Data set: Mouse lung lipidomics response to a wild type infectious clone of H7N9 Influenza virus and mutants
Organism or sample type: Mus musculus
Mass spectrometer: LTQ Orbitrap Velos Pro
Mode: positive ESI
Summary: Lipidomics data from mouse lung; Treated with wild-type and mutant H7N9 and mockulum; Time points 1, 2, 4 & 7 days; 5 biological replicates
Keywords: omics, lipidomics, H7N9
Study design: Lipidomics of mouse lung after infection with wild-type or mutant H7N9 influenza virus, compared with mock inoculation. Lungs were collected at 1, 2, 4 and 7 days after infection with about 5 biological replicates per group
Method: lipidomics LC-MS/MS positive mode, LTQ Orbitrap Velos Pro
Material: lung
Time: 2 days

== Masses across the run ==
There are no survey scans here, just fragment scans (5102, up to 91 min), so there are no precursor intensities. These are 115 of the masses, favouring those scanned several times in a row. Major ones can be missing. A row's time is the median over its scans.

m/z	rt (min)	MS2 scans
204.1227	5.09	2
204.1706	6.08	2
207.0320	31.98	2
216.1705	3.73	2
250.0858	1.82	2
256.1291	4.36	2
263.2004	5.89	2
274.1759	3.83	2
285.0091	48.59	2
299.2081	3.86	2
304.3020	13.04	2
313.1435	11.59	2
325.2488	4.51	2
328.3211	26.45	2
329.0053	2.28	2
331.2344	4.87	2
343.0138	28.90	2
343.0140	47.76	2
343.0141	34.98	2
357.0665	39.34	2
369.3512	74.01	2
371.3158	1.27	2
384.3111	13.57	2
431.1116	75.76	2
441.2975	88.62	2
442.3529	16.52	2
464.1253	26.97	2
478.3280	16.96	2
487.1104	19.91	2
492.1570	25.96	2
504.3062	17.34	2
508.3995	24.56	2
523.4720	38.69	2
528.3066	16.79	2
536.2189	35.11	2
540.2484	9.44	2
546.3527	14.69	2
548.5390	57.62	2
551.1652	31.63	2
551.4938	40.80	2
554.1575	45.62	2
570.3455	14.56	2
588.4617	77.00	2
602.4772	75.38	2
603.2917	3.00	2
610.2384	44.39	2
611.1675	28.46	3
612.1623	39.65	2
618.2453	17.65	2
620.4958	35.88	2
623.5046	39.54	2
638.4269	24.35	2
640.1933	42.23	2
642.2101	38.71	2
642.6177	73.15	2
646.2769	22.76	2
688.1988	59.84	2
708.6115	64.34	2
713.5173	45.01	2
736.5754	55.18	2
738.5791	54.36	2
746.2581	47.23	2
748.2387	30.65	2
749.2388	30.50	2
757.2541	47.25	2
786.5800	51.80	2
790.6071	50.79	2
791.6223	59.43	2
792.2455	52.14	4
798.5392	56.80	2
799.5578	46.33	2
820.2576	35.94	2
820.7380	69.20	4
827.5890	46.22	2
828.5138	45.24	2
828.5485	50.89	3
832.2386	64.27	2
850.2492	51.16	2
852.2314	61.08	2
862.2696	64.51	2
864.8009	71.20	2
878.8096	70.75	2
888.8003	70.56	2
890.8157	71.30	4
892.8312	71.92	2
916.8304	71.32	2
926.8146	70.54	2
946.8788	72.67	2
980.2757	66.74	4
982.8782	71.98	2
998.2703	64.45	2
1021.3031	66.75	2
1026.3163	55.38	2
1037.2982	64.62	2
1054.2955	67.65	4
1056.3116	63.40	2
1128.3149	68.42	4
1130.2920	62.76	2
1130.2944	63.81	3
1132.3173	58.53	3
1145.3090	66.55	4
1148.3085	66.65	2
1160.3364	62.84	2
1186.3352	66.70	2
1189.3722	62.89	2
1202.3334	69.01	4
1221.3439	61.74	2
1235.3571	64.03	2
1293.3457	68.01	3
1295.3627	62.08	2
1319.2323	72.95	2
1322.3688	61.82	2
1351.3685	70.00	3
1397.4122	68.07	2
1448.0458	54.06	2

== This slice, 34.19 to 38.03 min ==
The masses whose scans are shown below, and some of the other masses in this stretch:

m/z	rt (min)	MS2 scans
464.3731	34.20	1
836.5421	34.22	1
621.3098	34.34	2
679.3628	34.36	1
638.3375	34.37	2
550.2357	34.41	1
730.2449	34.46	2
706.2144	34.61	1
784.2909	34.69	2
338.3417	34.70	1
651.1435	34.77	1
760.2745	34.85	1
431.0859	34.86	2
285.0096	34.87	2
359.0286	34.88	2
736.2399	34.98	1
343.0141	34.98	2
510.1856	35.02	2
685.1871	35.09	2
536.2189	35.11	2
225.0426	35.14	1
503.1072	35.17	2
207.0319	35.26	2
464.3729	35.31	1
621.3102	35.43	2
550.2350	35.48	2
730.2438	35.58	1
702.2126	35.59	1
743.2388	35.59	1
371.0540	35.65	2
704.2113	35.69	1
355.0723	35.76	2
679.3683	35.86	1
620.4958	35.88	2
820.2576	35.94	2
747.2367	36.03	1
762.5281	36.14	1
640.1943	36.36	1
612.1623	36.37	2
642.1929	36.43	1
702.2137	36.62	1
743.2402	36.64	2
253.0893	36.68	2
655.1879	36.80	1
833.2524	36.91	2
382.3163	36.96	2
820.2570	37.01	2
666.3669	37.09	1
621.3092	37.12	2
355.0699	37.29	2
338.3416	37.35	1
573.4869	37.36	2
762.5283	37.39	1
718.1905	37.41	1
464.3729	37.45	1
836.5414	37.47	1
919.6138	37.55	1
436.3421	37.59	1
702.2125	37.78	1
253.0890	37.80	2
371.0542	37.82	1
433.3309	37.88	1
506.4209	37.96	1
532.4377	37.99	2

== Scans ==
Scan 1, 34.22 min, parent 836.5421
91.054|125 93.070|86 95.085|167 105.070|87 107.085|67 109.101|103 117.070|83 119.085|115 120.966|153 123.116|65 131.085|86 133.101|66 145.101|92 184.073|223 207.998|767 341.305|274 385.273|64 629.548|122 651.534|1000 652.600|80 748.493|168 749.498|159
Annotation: PS 40:6, C46H78NO10P, [M+H]+; phosphatidylserine by its class-specific fragments.
Assigned peaks:
m/z 91.054 C7H7+
m/z 93.070 C7H9+
m/z 95.085 C7H11+
m/z 105.070 C8H9+
m/z 107.085 C8H11+
m/z 109.101 C8H13+
m/z 117.070 C9H9+
m/z 119.085 C9H11+
m/z 123.116 C9H15+
m/z 131.085 C10H11+
m/z 133.101 C10H13+
m/z 145.101 C11H13+
m/z 341.305 C21H41O3+
m/z 385.273 C25H37O3+
m/z 629.548 C41H73O4+
m/z 748.493 C42H71NO8P+ (loss of C4H8O2)

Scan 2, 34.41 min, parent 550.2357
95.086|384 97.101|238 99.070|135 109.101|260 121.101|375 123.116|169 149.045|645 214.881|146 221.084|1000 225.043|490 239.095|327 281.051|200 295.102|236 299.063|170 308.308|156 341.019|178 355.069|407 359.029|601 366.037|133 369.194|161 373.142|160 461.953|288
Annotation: Small ions: 123.116 C9H15+, 121.101 C9H13+, 109.101 C8H13+, 97.101 C7H13+, 95.086 C7H11+.

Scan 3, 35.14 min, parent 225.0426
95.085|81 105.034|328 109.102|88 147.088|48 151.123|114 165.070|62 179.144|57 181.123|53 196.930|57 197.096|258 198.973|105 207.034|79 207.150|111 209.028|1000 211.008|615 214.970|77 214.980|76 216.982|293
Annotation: No confident match or formula.

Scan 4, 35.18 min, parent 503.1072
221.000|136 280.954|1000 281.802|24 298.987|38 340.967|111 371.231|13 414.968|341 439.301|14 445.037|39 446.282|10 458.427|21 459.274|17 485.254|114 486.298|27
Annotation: Likely siloxane background ion. A better scan would help confirm this. Confidence 0.93.

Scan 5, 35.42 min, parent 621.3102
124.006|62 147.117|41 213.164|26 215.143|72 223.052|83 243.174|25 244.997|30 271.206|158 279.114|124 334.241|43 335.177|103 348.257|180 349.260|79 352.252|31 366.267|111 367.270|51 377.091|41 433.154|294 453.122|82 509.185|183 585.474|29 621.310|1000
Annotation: Ion C33H51O7P2+, likely [M+H]+ of C33H50O7P2; structure open. Confidence 0.91. Class: Benzene and substituted derivatives.
Assigned peaks:
m/z 147.117 C11H15+
m/z 213.164 C16H21+
m/z 215.143 C15H19O+
m/z 223.052 C11H12O3P+
m/z 243.174 C17H23O+
m/z 244.997 C5H11O7P2+
m/z 271.206 C19H27O+
m/z 279.114 C15H20O3P+
m/z 335.177 C19H28O3P+
m/z 377.091 C15H23O7P2+
m/z 433.154 C19H31O7P2+ (loss of C14H20)
m/z 453.122 C21H27O7P2+ (loss of C12H24)
m/z 509.185 C25H35O7P2+ (loss of C8H16)
m/z 621.310 precursor

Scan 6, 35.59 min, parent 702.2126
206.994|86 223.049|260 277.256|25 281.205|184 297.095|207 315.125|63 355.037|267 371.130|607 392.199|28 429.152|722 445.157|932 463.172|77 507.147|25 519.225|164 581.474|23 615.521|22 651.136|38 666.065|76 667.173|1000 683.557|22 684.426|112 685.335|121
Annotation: Formula only (level 4): C30H34F3N3O13, [M+H]+.
Assigned peaks:
m/z 281.205 C13H27F2N2O2+
m/z 297.095 C12H16F3O5+
m/z 519.225 C27H34FNO8+•
m/z 667.173 C30H30F3N2O12+ (loss of H2O + NH3)

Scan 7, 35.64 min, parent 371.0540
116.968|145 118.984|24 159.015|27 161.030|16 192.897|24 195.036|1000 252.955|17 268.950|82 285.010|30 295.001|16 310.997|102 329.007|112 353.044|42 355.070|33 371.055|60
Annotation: Likely metal adduct ion. A better scan would help confirm this. Confidence 0.76.

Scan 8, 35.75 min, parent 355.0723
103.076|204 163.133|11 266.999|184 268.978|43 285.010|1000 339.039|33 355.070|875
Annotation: Likely siloxane background ion. Confidence 0.95.

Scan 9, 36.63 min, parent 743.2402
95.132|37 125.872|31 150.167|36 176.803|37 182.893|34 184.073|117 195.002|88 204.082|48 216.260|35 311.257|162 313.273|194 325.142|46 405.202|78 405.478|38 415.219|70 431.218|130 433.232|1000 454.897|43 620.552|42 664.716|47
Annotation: Tentative composition C33H43O19+. A better scan would help confirm this.

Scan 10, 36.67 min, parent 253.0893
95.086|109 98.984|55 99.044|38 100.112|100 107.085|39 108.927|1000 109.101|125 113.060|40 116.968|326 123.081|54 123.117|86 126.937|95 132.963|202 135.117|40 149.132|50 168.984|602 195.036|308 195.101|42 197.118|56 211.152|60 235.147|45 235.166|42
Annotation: Small ions: 149.132 C11H17+, 123.117 C9H15+, 123.081 C8H11O+, 109.101 C8H13+, 95.086 C7H11+.

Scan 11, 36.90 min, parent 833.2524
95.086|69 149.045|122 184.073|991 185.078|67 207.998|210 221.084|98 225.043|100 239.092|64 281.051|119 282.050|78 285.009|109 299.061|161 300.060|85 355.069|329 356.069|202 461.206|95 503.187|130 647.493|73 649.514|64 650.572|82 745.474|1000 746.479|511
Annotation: Small ions: 149.045 C5H9O5+, 95.086 C7H11+.

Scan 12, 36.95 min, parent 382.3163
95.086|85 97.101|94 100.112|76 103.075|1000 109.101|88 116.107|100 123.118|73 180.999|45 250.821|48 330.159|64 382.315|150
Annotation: Small ions: 109.101 C8H13+, 103.075 C5H11O2+, 100.112 C6H14N+, 97.101 C7H13+, 95.086 C7H11+.

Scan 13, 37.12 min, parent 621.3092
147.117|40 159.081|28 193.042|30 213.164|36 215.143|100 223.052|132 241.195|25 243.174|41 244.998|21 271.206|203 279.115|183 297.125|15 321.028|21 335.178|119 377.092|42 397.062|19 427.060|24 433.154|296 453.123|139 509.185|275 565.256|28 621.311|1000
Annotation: Ion C33H51O7P2+, likely [M+H]+ of C33H50O7P2; structure open. Confidence 0.96. Class: Benzene and substituted derivatives.
Assigned peaks:
m/z 147.117 C11H15+
m/z 159.081 C11H11O+
m/z 213.164 C16H21+
m/z 215.143 C15H19O+
m/z 223.052 C11H12O3P+
m/z 241.195 C18H25+
m/z 243.174 C17H23O+
m/z 244.998 C5H11O7P2+
m/z 271.206 C19H27O+
m/z 279.115 C15H20O3P+
m/z 297.125 C15H22O4P+
m/z 321.028 C11H15O7P2+
m/z 335.178 C19H28O3P+
m/z 377.092 C15H23O7P2+
m/z 397.062 C17H19O7P2+
m/z 433.154 C19H31O7P2+ (loss of C14H20)
m/z 453.123 C21H27O7P2+ (loss of C12H24)
m/z 509.185 C25H35O7P2+ (loss of C8H16)
m/z 621.311 precursor

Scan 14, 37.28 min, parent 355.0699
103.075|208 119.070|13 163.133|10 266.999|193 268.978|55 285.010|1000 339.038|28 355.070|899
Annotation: Likely siloxane background ion. Confidence 0.95.

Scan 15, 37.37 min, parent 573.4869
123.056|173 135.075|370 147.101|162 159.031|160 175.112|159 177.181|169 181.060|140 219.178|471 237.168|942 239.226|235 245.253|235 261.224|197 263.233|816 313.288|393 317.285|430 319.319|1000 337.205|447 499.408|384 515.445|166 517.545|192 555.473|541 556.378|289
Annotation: Tentative composition C37H65O4+.

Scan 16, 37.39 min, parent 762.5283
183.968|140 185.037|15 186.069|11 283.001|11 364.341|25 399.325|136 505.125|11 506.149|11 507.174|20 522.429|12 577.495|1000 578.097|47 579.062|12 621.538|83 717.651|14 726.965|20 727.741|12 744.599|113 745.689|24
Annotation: Tentative composition C40H77NO10P+. Another ion of the same compound would help confirm this. Confidence 0.54.
Assigned peaks:
m/z 399.325 C27H43O2+
m/z 577.495 C33H70O5P+ (loss of C7H7NO5)
m/z 621.538 C39H74O3P+ (loss of CH3NO7)

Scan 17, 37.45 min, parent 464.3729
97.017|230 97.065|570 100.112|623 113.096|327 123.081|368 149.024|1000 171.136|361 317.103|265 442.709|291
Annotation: Ion formula C28H50NO4+; adduct and structure open. Confidence 0.96.
Assigned peaks:
m/z 97.065 C6H9O+
m/z 113.096 C7H13O+
m/z 123.081 C8H11O+
m/z 149.024 C8H5O3+

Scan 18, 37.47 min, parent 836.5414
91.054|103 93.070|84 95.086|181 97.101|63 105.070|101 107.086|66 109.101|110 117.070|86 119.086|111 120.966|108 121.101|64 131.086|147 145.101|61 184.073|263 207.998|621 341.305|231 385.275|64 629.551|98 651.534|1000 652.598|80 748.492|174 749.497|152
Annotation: phosphatidylserine; PS 40:6; C46H78NO10P; [M+H]+.
Assigned peaks:
m/z 91.054 C7H7+
m/z 93.070 C7H9+
m/z 95.086 C7H11+
m/z 97.101 C7H13+
m/z 105.070 C8H9+
m/z 107.086 C8H11+
m/z 109.101 C8H13+
m/z 117.070 C9H9+
m/z 119.086 C9H11+
m/z 121.101 C9H13+
m/z 131.086 C10H11+
m/z 145.101 C11H13+
m/z 341.305 C21H41O3+
m/z 385.275 C25H37O3+
m/z 629.551 C41H73O4+
m/z 748.492 C42H71NO8P+ (loss of C4H8O2)

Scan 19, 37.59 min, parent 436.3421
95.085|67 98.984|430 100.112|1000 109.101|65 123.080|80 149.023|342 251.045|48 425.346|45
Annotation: Small ions: 123.080 C8H11O+, 109.101 C8H13+, 100.112 C6H14N+.

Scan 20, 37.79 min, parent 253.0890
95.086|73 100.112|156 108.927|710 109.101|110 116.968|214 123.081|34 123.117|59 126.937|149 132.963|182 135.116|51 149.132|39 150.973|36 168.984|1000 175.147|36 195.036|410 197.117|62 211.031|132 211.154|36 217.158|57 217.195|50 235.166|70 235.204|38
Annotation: Small ions: 135.116 C10H15+, 123.117 C9H15+, 109.101 C8H13+, 95.086 C7H11+.

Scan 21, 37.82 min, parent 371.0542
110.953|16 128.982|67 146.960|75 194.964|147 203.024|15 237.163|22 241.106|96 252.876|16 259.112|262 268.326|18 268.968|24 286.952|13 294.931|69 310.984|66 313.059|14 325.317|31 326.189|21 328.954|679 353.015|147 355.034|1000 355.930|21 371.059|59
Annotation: Likely metal adduct ion. A better scan would help confirm this. Confidence 0.76.

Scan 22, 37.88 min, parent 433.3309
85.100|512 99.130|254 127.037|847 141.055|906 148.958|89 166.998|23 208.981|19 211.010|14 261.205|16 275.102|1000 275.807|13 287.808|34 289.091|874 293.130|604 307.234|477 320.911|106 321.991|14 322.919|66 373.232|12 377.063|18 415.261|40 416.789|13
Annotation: Tentative composition C27H45O4+. Another ion of the same compound would help confirm this. Much of the strong signal is not assigned to this ion.

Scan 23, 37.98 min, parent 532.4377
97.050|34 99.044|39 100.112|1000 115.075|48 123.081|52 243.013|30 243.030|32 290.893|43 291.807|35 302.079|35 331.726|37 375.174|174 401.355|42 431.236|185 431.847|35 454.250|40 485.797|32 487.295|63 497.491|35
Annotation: Candidate ion formulas, none certain: C30H62NO4S+ 0.12. Small ions: 123.081 C8H11O+, 100.112 C6H14N+.

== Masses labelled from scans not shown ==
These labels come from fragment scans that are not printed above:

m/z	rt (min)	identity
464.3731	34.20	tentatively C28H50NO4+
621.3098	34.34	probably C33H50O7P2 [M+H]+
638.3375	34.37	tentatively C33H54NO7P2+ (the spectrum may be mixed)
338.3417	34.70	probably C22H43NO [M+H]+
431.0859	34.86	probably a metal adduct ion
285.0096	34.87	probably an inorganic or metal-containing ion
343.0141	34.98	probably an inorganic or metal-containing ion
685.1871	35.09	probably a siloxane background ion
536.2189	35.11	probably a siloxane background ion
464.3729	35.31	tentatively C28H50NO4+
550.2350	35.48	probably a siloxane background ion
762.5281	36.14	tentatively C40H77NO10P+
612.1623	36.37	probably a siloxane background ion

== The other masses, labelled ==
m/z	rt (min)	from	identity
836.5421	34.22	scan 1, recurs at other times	PS 40:6, C46H78NO10P [M+H]+ (perhaps background, or a peak's tail)
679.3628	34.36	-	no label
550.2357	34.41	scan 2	no label
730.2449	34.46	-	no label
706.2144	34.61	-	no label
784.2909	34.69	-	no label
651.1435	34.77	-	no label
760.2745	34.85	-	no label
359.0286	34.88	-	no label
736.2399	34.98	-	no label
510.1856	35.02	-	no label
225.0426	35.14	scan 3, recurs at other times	no label (perhaps background, or a peak's tail)
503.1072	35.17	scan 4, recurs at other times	probably a siloxane background ion (perhaps background, or a peak's tail)
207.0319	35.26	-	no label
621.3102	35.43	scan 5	probably C33H50O7P2 [M+H]+
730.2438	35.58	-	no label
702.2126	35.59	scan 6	probably C30H34F3N3O13 [M+H]+
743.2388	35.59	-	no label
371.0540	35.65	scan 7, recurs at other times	probably a metal adduct ion (perhaps background, or a peak's tail)
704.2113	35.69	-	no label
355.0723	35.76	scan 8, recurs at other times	probably a siloxane background ion (perhaps background, or a peak's tail)
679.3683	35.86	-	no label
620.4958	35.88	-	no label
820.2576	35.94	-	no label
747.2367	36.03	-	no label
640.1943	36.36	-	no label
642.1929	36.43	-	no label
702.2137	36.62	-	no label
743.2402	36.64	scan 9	tentatively C33H43O19+
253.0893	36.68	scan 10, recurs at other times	no label (perhaps background, or a peak's tail)
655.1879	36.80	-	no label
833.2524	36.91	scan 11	no label
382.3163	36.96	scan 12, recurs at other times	no label (perhaps background, or a peak's tail)
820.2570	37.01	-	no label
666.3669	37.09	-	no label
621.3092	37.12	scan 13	probably C33H50O7P2 [M+H]+
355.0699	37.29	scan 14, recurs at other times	probably a siloxane background ion (perhaps background, or a peak's tail)
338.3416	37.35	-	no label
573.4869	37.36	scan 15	tentatively C37H65O4+
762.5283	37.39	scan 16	tentatively C40H77NO10P+
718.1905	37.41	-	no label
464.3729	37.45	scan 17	C28H50NO4+
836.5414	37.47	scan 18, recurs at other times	PS 40:6, C46H78NO10P [M+H]+ (perhaps background, or a peak's tail)
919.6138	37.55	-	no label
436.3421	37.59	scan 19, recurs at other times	no label (perhaps background, or a peak's tail)
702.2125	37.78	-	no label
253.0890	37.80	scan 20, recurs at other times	no label (perhaps background, or a peak's tail)
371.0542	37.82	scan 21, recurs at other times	probably a metal adduct ion (perhaps background, or a peak's tail)
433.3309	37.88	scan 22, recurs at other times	tentatively C27H45O4+ (the spectrum may be mixed) (perhaps background, or a peak's tail)
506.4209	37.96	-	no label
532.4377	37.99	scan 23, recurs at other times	no label (perhaps background, or a peak's tail)